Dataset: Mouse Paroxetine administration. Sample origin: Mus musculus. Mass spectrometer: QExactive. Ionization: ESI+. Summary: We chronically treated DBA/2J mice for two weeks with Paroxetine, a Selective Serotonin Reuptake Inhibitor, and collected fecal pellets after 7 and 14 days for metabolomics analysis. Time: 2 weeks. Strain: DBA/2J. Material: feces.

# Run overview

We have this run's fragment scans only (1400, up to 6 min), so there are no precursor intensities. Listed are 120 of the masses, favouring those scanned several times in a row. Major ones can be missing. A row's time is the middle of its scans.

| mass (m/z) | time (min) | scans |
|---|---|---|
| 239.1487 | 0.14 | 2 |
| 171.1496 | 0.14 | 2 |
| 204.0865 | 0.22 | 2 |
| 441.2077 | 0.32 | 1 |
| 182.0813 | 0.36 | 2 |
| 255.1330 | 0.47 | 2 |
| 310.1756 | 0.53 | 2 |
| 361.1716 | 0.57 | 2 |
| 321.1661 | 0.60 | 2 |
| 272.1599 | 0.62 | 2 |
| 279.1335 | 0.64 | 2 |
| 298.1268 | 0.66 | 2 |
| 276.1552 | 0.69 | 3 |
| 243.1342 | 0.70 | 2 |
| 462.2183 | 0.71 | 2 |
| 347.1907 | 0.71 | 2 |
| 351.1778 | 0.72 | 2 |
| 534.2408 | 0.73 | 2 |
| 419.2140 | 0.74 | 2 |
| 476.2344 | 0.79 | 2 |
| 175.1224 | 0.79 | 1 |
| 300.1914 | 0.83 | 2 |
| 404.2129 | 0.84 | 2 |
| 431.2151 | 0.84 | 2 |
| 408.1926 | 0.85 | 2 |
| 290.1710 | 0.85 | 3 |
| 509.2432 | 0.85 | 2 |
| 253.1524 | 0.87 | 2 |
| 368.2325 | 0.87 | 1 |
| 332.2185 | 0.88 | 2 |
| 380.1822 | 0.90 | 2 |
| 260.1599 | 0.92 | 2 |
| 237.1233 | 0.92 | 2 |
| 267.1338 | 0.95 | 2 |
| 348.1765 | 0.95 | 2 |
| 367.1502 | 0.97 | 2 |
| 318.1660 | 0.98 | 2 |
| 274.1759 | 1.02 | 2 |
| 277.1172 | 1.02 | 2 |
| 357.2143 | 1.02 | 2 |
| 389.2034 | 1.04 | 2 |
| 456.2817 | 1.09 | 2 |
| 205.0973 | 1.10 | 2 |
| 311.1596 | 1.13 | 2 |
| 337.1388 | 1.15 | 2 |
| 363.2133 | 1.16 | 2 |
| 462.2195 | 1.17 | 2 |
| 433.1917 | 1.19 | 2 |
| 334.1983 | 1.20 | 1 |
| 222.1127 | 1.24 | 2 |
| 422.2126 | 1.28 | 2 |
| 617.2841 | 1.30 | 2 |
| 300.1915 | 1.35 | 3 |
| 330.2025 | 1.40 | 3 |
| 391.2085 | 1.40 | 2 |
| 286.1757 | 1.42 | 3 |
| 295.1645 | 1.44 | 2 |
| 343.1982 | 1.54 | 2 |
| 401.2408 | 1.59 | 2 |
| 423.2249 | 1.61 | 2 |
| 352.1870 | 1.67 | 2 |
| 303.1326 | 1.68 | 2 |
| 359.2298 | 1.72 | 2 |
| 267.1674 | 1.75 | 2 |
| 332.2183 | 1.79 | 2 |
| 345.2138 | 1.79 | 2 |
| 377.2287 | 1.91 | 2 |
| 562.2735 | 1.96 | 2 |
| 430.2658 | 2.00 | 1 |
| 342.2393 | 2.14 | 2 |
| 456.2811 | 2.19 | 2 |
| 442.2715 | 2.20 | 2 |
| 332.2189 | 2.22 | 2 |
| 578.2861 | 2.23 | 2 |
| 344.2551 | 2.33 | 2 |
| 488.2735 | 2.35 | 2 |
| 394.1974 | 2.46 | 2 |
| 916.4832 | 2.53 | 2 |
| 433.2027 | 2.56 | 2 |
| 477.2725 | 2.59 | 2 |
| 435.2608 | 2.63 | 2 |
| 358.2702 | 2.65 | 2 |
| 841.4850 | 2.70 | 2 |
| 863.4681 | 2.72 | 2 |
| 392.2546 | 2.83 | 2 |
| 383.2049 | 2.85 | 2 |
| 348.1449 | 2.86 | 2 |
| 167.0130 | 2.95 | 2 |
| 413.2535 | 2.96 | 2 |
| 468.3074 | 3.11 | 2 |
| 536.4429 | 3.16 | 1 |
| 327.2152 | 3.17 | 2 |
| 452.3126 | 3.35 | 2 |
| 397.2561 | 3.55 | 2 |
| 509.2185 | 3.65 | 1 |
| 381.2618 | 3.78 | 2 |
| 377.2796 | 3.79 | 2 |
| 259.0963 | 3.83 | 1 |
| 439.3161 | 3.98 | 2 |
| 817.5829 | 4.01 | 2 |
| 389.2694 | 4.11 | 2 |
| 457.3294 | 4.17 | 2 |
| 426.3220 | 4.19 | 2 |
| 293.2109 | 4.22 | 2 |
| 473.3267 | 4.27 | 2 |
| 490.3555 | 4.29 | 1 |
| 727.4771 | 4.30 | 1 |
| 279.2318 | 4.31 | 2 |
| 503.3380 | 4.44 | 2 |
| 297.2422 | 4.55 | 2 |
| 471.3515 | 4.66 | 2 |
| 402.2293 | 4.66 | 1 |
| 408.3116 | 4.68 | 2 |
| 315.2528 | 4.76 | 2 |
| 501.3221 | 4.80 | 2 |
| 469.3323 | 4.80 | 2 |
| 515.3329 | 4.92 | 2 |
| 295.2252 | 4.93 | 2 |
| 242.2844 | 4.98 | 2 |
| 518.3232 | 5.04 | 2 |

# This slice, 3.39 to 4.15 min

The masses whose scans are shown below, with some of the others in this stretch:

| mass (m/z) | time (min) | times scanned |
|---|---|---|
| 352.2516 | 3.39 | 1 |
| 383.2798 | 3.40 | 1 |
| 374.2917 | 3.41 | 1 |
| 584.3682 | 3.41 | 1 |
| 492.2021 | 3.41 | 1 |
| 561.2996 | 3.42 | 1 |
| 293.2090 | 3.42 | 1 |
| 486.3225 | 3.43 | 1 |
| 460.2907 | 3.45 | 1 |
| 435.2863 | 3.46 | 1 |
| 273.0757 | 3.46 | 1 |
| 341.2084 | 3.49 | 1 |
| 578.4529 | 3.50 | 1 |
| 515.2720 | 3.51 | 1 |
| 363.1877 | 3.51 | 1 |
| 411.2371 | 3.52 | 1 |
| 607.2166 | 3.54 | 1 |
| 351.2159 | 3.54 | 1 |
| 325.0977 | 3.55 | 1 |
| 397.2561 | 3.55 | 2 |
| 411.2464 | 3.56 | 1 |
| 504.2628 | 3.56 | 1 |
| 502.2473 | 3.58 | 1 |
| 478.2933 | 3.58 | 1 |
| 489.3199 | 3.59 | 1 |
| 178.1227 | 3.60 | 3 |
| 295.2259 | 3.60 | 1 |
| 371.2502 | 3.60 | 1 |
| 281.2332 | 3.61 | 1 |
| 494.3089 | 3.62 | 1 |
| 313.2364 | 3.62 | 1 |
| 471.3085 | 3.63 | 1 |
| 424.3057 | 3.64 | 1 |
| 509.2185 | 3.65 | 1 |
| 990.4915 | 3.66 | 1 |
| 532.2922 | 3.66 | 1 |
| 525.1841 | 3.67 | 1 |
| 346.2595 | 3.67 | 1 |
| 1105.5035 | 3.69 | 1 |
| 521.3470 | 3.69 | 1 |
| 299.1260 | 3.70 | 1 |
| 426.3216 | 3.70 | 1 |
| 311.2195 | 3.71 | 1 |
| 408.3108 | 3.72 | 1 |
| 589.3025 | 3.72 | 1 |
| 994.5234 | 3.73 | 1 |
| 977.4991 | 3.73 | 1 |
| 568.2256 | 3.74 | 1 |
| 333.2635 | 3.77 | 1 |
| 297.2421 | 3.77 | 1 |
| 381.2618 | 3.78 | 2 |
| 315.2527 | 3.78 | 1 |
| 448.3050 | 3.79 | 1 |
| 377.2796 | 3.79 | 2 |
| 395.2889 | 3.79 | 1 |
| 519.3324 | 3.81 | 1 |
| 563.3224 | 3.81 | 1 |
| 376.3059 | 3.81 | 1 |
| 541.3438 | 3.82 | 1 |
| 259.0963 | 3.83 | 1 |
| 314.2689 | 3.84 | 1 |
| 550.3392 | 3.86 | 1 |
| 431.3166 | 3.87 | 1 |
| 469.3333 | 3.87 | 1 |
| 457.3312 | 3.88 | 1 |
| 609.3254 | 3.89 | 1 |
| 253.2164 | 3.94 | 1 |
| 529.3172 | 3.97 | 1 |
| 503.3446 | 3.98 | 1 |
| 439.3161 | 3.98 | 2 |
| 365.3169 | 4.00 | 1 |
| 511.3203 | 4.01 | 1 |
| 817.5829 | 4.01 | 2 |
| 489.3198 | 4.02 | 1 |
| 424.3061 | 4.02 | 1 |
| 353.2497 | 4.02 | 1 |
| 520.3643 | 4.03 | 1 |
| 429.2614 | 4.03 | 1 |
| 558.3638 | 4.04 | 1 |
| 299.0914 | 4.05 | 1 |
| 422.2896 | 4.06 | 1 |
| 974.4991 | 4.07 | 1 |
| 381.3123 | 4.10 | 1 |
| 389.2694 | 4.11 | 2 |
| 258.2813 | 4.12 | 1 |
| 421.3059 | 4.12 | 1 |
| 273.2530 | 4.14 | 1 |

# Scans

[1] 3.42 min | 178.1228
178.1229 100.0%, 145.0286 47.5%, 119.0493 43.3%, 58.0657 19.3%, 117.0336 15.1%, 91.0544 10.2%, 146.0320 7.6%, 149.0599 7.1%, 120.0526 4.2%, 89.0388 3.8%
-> Likely formula C11H16NO ([M]+, ion C11H16NO+).

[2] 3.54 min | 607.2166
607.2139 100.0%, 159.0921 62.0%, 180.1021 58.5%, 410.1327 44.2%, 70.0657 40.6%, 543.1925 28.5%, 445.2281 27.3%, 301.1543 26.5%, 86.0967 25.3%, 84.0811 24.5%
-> Low-mass fragments fit 159.0921 C10H11N2+, 86.0967 C5H12N+, 84.0811 C5H10N+, 70.0657 C4H8N+. Possible markers: 159.0921 (tryptophan immonium), 86.0967 (leucine or isoleucine immonium), 84.0811 (lysine or pipecolate immonium).

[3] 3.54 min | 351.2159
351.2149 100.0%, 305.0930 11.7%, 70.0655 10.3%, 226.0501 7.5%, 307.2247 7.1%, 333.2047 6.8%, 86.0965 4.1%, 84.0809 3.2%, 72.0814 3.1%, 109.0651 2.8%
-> Precursor loses H2O to 333.2047. Low-mass fragments fit 109.0651 C7H9O+, 86.0965 C5H12N+, 84.0809 C5H10N+, 72.0814 C4H10N+, 70.0655 C4H8N+. Possible markers: 86.0965 (leucine or isoleucine immonium), 84.0809 (lysine or pipecolate immonium), 70.0655 (proline immonium).

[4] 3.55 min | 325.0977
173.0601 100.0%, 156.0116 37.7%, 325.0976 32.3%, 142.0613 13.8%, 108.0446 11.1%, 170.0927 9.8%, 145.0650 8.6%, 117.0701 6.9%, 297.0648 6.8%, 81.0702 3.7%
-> Likely formula C13H16N4O4S ([M+H]+, ion C13H17N4O4S+).
Peak formulas, by exact mass: 325.0976 precursor; 297.0648 C11H13N4O4S+ (loss of C2H4); 173.0601 C11H9O2+; 170.0927 C7H12N3O2+; 156.0116 C6H6NO2S+; 145.0650 C10H9O+; 142.0613 C5H8N3O2+; 117.0701 C9H9+; 108.0446 C6H6NO+

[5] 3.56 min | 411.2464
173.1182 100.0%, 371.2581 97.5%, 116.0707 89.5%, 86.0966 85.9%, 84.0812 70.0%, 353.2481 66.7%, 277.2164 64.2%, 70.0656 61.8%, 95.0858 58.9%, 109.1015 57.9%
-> Low-mass fragments fit 173.1182 C9H17O3+, 116.0707 C5H10NO2+, 109.1015 C8H13+, 95.0858 C7H11+, 86.0966 C5H12N+, 84.0812 C5H10N+, 70.0656 C4H8N+. Possible markers: 86.0966 (leucine or isoleucine immonium), 84.0812 (lysine or pipecolate immonium), 70.0656 (proline immonium).

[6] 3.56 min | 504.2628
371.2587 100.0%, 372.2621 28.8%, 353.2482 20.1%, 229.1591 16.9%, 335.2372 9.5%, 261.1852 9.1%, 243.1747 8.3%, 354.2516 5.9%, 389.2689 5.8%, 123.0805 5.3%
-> Ion formula C24H42NO8S+; adduct and structure open.

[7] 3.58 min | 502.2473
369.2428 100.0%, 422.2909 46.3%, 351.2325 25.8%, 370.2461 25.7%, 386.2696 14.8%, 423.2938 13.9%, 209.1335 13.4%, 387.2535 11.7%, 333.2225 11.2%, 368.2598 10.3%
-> Ion formula C24H40NO8S+; adduct and structure open.

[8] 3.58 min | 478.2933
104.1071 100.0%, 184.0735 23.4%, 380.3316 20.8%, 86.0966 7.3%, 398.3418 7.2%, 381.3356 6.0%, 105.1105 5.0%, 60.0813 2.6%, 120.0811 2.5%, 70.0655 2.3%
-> Tentatively the lipid LPC 15:2 (C23H44NO7P, [M+H]+). A better scan would help confirm this.
Peak formulas, by exact mass: 184.0735 C5H15NO4P+; 104.1071 C5H14NO+; 86.0966 C5H12N+

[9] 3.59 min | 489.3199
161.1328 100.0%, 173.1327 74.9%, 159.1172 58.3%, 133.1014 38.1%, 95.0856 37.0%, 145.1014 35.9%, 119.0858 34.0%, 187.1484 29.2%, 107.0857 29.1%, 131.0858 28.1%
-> Low-mass fragments fit 173.1327 C13H17+, 161.1328 C12H17+, 159.1172 C12H15+, 145.1014 C11H13+, 133.1014 C10H13+, 131.0858 C10H11+, 119.0858 C9H11+, 107.0857 C8H11+, 95.0856 C7H11+.

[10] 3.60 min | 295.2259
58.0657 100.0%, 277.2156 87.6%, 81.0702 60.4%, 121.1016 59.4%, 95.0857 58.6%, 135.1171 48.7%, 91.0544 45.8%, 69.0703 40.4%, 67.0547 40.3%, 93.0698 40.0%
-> Ion formula C18H31O3+; adduct and structure open.
Peak formulas, by exact mass: 277.2156 C18H29O2+ (loss of H2O); 135.1171 C10H15+; 121.1016 C9H13+; 95.0857 C7H11+; 93.0698 C7H9+; 91.0544 C7H7+; 81.0702 C6H9+; 69.0703 C5H9+; 67.0547 C5H7+

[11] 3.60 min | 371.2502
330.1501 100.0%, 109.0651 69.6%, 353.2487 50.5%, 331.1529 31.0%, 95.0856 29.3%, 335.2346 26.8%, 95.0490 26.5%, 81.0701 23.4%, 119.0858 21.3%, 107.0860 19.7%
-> Low-mass fragments fit 119.0858 C9H11+, 109.0651 C7H9O+, 107.0860 C8H11+, 95.0856 C7H11+, 81.0701 C6H9+.

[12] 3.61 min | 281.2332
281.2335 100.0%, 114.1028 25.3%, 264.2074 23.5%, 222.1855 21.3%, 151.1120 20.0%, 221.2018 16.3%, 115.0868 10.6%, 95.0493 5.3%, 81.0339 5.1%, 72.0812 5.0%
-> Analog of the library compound (CCCCCCCCCC(=O)NCCCCN=C(N)N); mass difference -4.0313, -H4. Ion C15H29N4O+, neutral C15H28N4O. The link is tentative.
Peak formulas, by exact mass: 281.2335 precursor; 264.2074 C15H26N3O+ (loss of NH3); 222.1855 C14H24NO+ (loss of CH5N3); 221.2018 C14H25N2+ (loss of CH4N2O); 151.1120 C10H15O+; 115.0868 C5H11N2O+; 114.1028 C5H12N3+; 72.0812 C4H10N+

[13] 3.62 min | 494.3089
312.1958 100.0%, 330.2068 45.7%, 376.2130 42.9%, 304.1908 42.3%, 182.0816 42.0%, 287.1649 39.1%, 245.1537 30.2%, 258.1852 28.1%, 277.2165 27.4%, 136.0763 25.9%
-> Tentative composition C25H45NNaO7+. This ion alone may not settle the call.
Peak formulas, by exact mass: 277.2165 C18H29O2+; 258.1852 C17H24NO+; 245.1537 C16H21O2+; 182.0816 C9H12NO3+; 136.0763 C8H10NO+

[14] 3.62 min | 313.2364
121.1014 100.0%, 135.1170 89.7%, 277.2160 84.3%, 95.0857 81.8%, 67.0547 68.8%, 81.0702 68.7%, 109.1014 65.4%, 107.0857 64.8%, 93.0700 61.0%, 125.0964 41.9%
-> Tentatively the lipid FA 18:1;O3 (C18H34O5, [M+H-H2O]+).
Peak formulas, by exact mass: 277.2160 C18H29O2+ (loss of 2 H2O); 135.1170 C10H15+; 125.0964 C8H13O+; 121.1014 C9H13+; 109.1014 C8H13+; 107.0857 C8H11+; 95.0857 C7H11+; 93.0700 C7H9+; 81.0702 C6H9+; 67.0547 C5H7+

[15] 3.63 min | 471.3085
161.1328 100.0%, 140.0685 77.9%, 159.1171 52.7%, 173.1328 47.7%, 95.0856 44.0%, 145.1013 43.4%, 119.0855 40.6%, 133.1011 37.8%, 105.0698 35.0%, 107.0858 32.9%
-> Low-mass fragments fit 173.1328 C13H17+, 161.1328 C12H17+, 159.1171 C12H15+, 145.1013 C11H13+, 133.1011 C10H13+, 119.0855 C9H11+, 107.0858 C8H11+, 105.0698 C8H9+, 95.0856 C7H11+.

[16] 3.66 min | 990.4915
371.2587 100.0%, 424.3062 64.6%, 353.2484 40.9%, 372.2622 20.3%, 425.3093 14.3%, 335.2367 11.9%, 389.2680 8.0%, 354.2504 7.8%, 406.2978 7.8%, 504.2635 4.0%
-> Ion formula C48H80NO16S2+; adduct and structure open. This ion alone may not settle the call.
Peak formulas, by exact mass: 389.2680 C24H37O4+; 371.2587 C24H35O3+; 353.2484 C24H33O2+; 335.2367 C24H31O+

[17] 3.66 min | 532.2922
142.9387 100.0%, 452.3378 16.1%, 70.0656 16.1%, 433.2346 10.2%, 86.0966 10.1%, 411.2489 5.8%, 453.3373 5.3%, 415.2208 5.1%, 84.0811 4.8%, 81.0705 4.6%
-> Precursor loses SO3 to 452.3378. Low-mass fragments fit 86.0966 C5H12N+, 70.0656 C4H8N+. Possible markers: 70.0656 (proline immonium).

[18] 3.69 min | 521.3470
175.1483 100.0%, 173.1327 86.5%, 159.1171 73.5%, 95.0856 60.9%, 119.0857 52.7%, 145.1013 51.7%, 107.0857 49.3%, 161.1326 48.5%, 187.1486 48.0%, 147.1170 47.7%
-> Likely formula C30H48O7 ([M+H]+, ion C30H49O7+).
Peak formulas, by exact mass: 187.1486 C14H19+; 175.1483 C13H19+; 173.1327 C13H17+; 161.1326 C12H17+; 159.1171 C12H15+; 147.1170 C11H15+; 145.1013 C11H13+; 119.0857 C9H11+; 107.0857 C8H11+; 95.0856 C7H11+

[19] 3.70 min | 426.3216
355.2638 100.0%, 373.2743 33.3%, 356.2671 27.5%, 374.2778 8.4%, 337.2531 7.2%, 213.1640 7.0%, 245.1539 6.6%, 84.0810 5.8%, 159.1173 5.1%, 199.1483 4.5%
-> Ion formula C24H44NO5+; adduct and structure open.
Peak formulas, by exact mass: 373.2743 C24H37O3+ (loss of 2 H2O + NH3); 355.2638 C24H35O2+; 337.2531 C24H33O+; 213.1640 C16H21+; 199.1483 C15H19+; 159.1173 C12H15+

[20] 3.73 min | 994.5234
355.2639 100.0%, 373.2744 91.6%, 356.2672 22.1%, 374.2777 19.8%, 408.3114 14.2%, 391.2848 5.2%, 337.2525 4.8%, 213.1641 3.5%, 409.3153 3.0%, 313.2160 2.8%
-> Ion formula C48H84NO16S2+; adduct and structure open. This ion alone may not settle the call.
Peak formulas, by exact mass: 408.3114 C24H42NO4+; 391.2848 C24H39O4+; 373.2744 C24H37O3+; 355.2639 C24H35O2+; 337.2525 C24H33O+

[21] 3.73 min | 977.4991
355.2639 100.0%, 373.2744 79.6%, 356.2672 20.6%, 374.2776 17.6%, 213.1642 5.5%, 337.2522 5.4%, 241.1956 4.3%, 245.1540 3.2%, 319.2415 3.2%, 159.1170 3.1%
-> Ion formula C48H81O16S2+; adduct and structure open.
Possible structures for C24H40O8S [2M+H]+ (probability): Cholic acid 3-sulfate, CC(CCC(=O)O)C1CCC2C3C(O)CC4CC(OS(=O)(=O)O)CCC4(C)C3CC(O)C12C 13%; other 87%
Peak formulas, by exact mass: 373.2744 C24H37O3+; 355.2639 C24H35O2+; 337.2522 C24H33O+; 241.1956 C18H25+; 213.1642 C16H21+

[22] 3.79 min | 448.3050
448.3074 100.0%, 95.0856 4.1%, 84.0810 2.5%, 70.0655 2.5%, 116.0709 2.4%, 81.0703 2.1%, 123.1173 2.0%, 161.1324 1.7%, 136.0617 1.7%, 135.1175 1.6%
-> Tentative composition C26H42NO5+.
Peak formulas, by exact mass: 448.3074 precursor; 161.1324 C12H17+; 135.1175 C10H15+; 123.1173 C9H15+; 116.0709 C5H10NO2+; 95.0856 C7H11+; 84.0810 C5H10N+; 81.0703 C6H9+; 70.0655 C4H8N+

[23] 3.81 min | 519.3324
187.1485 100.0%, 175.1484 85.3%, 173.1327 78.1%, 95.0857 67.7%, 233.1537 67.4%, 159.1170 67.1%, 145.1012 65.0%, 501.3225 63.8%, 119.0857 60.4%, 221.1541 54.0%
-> Tentative composition C30H47O7+.
Peak formulas, by exact mass: 501.3225 C30H45O6+ (loss of H2O); 233.1537 C15H21O2+; 221.1541 C14H21O2+; 187.1485 C14H19+; 175.1484 C13H19+; 173.1327 C13H17+; 159.1170 C12H15+; 145.1012 C11H13+; 119.0857 C9H11+; 95.0857 C7H11+

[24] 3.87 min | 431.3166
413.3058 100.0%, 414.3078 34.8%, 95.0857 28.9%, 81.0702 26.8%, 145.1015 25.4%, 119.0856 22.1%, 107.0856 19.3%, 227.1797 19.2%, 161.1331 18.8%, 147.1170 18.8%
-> Ion formula C27H43O4+; adduct and structure open.
Peak formulas, by exact mass: 413.3058 C27H41O3+ (loss of H2O); 227.1797 C17H23+; 161.1331 C12H17+; 147.1170 C11H15+; 145.1015 C11H13+; 119.0856 C9H11+; 107.0856 C8H11+; 95.0857 C7H11+; 81.0702 C6H9+

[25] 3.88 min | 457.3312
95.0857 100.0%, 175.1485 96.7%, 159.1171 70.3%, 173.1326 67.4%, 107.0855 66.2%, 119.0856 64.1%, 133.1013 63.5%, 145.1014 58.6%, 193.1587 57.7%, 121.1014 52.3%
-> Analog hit: a known compound | CC(=CCCC(C)C1CCC2(C)C3=CCC4C(C)(C)C(=O)CCC4(C)C3CCC12C)C(=O)O | [M+H]+ | delta +1.9793 | +O -CH2. Formula C29H44O4, [M+H]+. The scaffold is a hypothesis.
Peak formulas, by exact mass: 175.1485 C13H19+; 173.1326 C13H17+; 159.1171 C12H15+; 145.1014 C11H13+; 133.1013 C10H13+; 121.1014 C9H13+; 119.0856 C9H11+; 107.0855 C8H11+; 95.0857 C7H11+

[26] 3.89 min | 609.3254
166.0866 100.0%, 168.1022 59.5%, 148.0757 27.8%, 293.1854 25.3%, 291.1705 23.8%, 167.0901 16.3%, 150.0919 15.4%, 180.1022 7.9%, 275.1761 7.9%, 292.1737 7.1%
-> Ion formula C33H45N4O7+; adduct and structure open.
Peak formulas, by exact mass: 293.1854 C16H25N2O3+; 291.1705 C16H23N2O3+; 275.1761 C16H23N2O2+; 180.1022 C10H14NO2+; 168.1022 C9H14NO2+; 166.0866 C9H12NO2+; 150.0919 C9H12NO+; 148.0757 C9H10NO+

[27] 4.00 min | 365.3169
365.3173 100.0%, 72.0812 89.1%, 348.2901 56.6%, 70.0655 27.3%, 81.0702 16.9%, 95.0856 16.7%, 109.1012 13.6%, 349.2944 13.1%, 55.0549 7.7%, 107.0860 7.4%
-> Ion formula C22H41N2O2+; adduct and structure open.
Peak formulas, by exact mass: 365.3173 precursor; 348.2901 C22H38NO2+ (loss of NH3); 109.1012 C8H13+; 107.0860 C8H11+; 95.0856 C7H11+; 81.0702 C6H9+; 72.0812 C4H10N+; 70.0655 C4H8N+; 55.0549 C4H7+

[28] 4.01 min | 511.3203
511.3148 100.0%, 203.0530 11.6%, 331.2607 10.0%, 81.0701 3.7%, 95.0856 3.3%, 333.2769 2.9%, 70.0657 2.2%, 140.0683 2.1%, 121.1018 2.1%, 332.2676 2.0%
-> Low-mass fragments fit 121.1018 C9H13+, 95.0856 C7H11+, 81.0701 C6H9+, 70.0657 C4H8N+. Possible markers: 70.0657 (proline immonium).

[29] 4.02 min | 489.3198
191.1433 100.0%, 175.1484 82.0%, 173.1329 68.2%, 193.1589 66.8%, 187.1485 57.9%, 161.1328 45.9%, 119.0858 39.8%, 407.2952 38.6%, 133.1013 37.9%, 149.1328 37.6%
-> Likely formula C29H44O6 ([M+H]+, ion C29H45O6+).
Possible structures for C29H44O6 [M+H]+ (probability): CC1(C)CCC2(C(=O)O)CCC3=C(CCC4C3(C)CCC3C4(C)CC(O)C(O)C3(C)C(=O)O)C2C1 16%; other 84%
Peak formulas, by exact mass: 407.2952 C28H39O2+; 193.1589 C13H21O+; 191.1433 C13H19O+; 187.1485 C14H19+; 175.1484 C13H19+; 173.1329 C13H17+; 161.1328 C12H17+; 149.1328 C11H17+; 133.1013 C10H13+; 119.0858 C9H11+

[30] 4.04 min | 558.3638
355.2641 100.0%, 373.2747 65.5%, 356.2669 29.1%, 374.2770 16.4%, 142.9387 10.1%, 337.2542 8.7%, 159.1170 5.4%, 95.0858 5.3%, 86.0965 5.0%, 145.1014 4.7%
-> Tentative composition C29H52NO9+. Much of the strong signal is not assigned to this ion.

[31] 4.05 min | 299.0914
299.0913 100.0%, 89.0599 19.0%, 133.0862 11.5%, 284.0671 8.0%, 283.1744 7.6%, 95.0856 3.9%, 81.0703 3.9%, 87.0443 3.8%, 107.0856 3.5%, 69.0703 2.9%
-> Best formula C17H14O5 as [M+H]+; not identified further.
Peak formulas, by exact mass: 299.0913 precursor; 284.0671 C16H12O5+•; 87.0443 C4H7O2+; 81.0703 C6H9+; 69.0703 C5H9+

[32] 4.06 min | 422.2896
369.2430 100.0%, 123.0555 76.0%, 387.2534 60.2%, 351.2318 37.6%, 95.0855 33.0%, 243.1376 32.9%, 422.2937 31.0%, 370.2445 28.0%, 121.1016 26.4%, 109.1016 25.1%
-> Likely formula C24H36O5 ([M+NH4]+, ion C24H40NO5+). Likely class: Steroids and steroid derivatives.
Peak formulas, by exact mass: 422.2937 precursor; 387.2534 C24H35O4+ (loss of H2O + NH3); 369.2430 C24H33O3+ (loss of 2 H2O + NH3); 351.2318 C24H31O2+; 121.1016 C9H13+; 109.1016 C8H13+; 95.0855 C7H11+

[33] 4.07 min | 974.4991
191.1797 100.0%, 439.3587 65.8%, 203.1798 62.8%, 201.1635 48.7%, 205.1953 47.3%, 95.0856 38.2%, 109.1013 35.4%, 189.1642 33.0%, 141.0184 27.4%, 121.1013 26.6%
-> Likely Betavulgaroside III, CC1(C)CCC2(C(=O)OC3OC(CO)C(O)C(O)C3O)CCC3(C)C(=CCC4C5(C)CCC(OC6OC(C(=O)O)C(O)C(OC(OCC(=O)O)C(O)C(=O)O)C6O)C(C)(C)C5CCC43C)C2C1 or a close isomer (C47H72O20, [M+NH4]+).
Possible structures for C47H72O20 [M+NH4]+ (probability): Betavulgaroside III, CC1(C)CCC2(C(=O)OC3OC(CO)C(O)C(O)C3O)CCC3(C)C(=CCC4C5(C)CCC(OC6OC(C(=O)O)C(O)C(OC(OCC(=O)O)C(O)C(=O)O)C6O)C(C)(C)C5CCC43C)C2C1 19%; other 81%
Peak formulas, by exact mass: 439.3587 C30H47O2+; 205.1953 C15H25+; 203.1798 C15H23+; 201.1635 C15H21+; 191.1797 C14H23+; 189.1642 C14H21+; 141.0184 C6H5O4+; 121.1013 C9H13+; 109.1013 C8H13+; 95.0856 C7H11+

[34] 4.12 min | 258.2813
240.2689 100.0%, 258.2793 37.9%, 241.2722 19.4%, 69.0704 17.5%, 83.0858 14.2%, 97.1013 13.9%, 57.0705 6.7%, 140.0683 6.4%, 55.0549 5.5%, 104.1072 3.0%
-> Likely formula C16H35NO ([M+H]+, ion C16H36NO+).
Possible structures for C16H35NO [M+H]+ (probability): 1-aminohexadecan-2-ol, CCCCCCCCCCCCCCC(O)CN 22%; CCCCCCCCCCCCC(O)CCCN (in silico) 3%; other 75%
Peak formulas, by exact mass: 258.2793 precursor; 240.2689 C16H34N+ (loss of H2O); 97.1013 C7H13+; 83.0858 C6H11+; 69.0704 C5H9+; 57.0705 C4H9+; 55.0549 C4H7+

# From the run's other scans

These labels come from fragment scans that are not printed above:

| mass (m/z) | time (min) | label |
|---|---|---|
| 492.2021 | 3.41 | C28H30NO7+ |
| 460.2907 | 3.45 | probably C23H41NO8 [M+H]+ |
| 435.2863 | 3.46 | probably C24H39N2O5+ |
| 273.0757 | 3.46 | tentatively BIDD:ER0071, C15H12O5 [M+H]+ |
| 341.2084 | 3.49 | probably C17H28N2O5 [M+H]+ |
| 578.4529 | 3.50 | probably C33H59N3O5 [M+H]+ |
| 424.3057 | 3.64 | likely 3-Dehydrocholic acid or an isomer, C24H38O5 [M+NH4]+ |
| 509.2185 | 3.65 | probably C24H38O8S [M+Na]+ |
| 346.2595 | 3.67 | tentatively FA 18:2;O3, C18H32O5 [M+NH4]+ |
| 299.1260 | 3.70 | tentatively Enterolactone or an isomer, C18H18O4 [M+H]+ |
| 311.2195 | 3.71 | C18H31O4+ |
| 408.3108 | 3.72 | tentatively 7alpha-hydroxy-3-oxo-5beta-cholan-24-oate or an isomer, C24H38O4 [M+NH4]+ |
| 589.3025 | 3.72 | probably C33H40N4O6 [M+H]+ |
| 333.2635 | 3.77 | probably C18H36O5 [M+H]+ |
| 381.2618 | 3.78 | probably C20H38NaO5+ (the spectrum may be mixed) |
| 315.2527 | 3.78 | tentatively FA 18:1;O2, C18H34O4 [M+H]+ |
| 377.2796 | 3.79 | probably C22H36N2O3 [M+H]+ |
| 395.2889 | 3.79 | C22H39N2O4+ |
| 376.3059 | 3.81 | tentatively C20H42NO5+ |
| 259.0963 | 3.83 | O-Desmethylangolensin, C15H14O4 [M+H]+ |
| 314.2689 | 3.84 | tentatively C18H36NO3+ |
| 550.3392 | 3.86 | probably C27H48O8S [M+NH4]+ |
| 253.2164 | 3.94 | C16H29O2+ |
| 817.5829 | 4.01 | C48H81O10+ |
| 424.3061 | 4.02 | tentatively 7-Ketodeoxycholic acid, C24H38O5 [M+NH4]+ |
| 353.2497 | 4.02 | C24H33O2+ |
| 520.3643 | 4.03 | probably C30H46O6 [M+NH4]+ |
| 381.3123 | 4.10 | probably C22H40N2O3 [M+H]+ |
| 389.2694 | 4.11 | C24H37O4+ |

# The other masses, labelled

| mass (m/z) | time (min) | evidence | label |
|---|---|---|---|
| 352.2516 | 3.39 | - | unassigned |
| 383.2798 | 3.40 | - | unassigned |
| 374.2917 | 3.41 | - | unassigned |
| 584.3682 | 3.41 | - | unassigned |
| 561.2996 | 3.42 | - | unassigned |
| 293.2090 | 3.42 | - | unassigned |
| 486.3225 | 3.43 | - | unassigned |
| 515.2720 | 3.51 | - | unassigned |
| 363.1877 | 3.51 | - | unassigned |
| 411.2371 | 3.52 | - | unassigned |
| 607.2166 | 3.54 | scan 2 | unassigned |
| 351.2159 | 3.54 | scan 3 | unassigned |
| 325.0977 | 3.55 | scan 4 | probably C13H16N4O4S [M+H]+ |
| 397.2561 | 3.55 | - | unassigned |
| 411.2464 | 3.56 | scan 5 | unassigned |
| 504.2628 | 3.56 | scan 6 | probably C24H42NO8S+ |
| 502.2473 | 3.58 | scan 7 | probably C24H40NO8S+ |
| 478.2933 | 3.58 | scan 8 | tentatively LPC 15:2, C23H44NO7P [M+H]+ |
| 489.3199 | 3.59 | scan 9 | unassigned |
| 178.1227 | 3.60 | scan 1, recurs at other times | probably C11H16NO [M]+ (perhaps background, or a peak's tail) |
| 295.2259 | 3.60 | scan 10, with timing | probably [M+H-2H2O]+ of the molecule that gives 313.2364 (tentatively FA 18:1;O3) |
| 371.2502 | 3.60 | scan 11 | unassigned |
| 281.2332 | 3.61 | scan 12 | C15H29N4O+ |
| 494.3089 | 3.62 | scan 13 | tentatively C25H45NNaO7+ |
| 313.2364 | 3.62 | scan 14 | tentatively FA 18:1;O3, C18H34O5 [M+H-H2O]+ |
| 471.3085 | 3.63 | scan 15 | unassigned |
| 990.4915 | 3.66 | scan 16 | probably C48H80NO16S2+ |
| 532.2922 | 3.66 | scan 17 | unassigned |
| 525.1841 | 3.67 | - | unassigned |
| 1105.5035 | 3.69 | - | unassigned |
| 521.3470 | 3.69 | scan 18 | probably C30H48O7 [M+H]+ |
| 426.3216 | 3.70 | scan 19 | C24H44NO5+ |
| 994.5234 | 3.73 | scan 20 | probably C48H84NO16S2+ |
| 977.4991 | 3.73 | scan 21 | C48H81O16S2+ |
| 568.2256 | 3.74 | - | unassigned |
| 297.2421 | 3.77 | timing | probably [M+H-H2O]+ of the molecule that gives 315.2527 (tentatively FA 18:1;O2) |
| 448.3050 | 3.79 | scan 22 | tentatively C26H42NO5+ |
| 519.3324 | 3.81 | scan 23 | tentatively C30H47O7+ |
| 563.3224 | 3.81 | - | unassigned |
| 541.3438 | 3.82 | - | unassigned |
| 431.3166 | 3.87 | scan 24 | C27H43O4+ |
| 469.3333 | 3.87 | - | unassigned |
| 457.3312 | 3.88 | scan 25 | probably C29H44O4 [M+H]+ |
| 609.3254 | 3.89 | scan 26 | C33H45N4O7+ |
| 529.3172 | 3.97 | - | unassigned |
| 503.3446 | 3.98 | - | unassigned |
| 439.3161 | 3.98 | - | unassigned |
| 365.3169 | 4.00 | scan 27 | C22H41N2O2+ |
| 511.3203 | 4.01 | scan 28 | unassigned |
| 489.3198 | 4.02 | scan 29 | probably C29H44O6 [M+H]+ |
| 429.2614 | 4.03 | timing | probably [M+Na]+ of the molecule that gives 424.3061 (tentatively 7-Ketodeoxycholic acid) |
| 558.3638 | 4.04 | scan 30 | tentatively C29H52NO9+ (the spectrum may be mixed) |
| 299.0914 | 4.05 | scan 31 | probably C17H14O5 [M+H]+ |
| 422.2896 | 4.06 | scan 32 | probably C24H36O5 [M+NH4]+ |
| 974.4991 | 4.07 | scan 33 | likely Betavulgaroside III or an isomer, C47H72O20 [M+NH4]+ |
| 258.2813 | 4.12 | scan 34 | probably C16H35NO [M+H]+ |
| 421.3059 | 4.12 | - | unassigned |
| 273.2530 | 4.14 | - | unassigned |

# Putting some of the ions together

- At 3.62 min, 2 masses probably come from one molecule, tentatively FA 18:1;O3 (C18H34O5): 313.2364 [M+H-H2O]+ and 295.2259 [M+H-2H2O]+.
- At 3.78 min, 2 masses probably come from one molecule, tentatively FA 18:1;O2 (C18H34O4): 315.2527 [M+H]+ and 297.2421 [M+H-H2O]+.
- At 4.02 min, 2 masses probably come from one molecule, tentatively 7-Ketodeoxycholic acid (C24H38O5): 424.3061 [M+NH4]+ and 429.2614 [M+Na]+.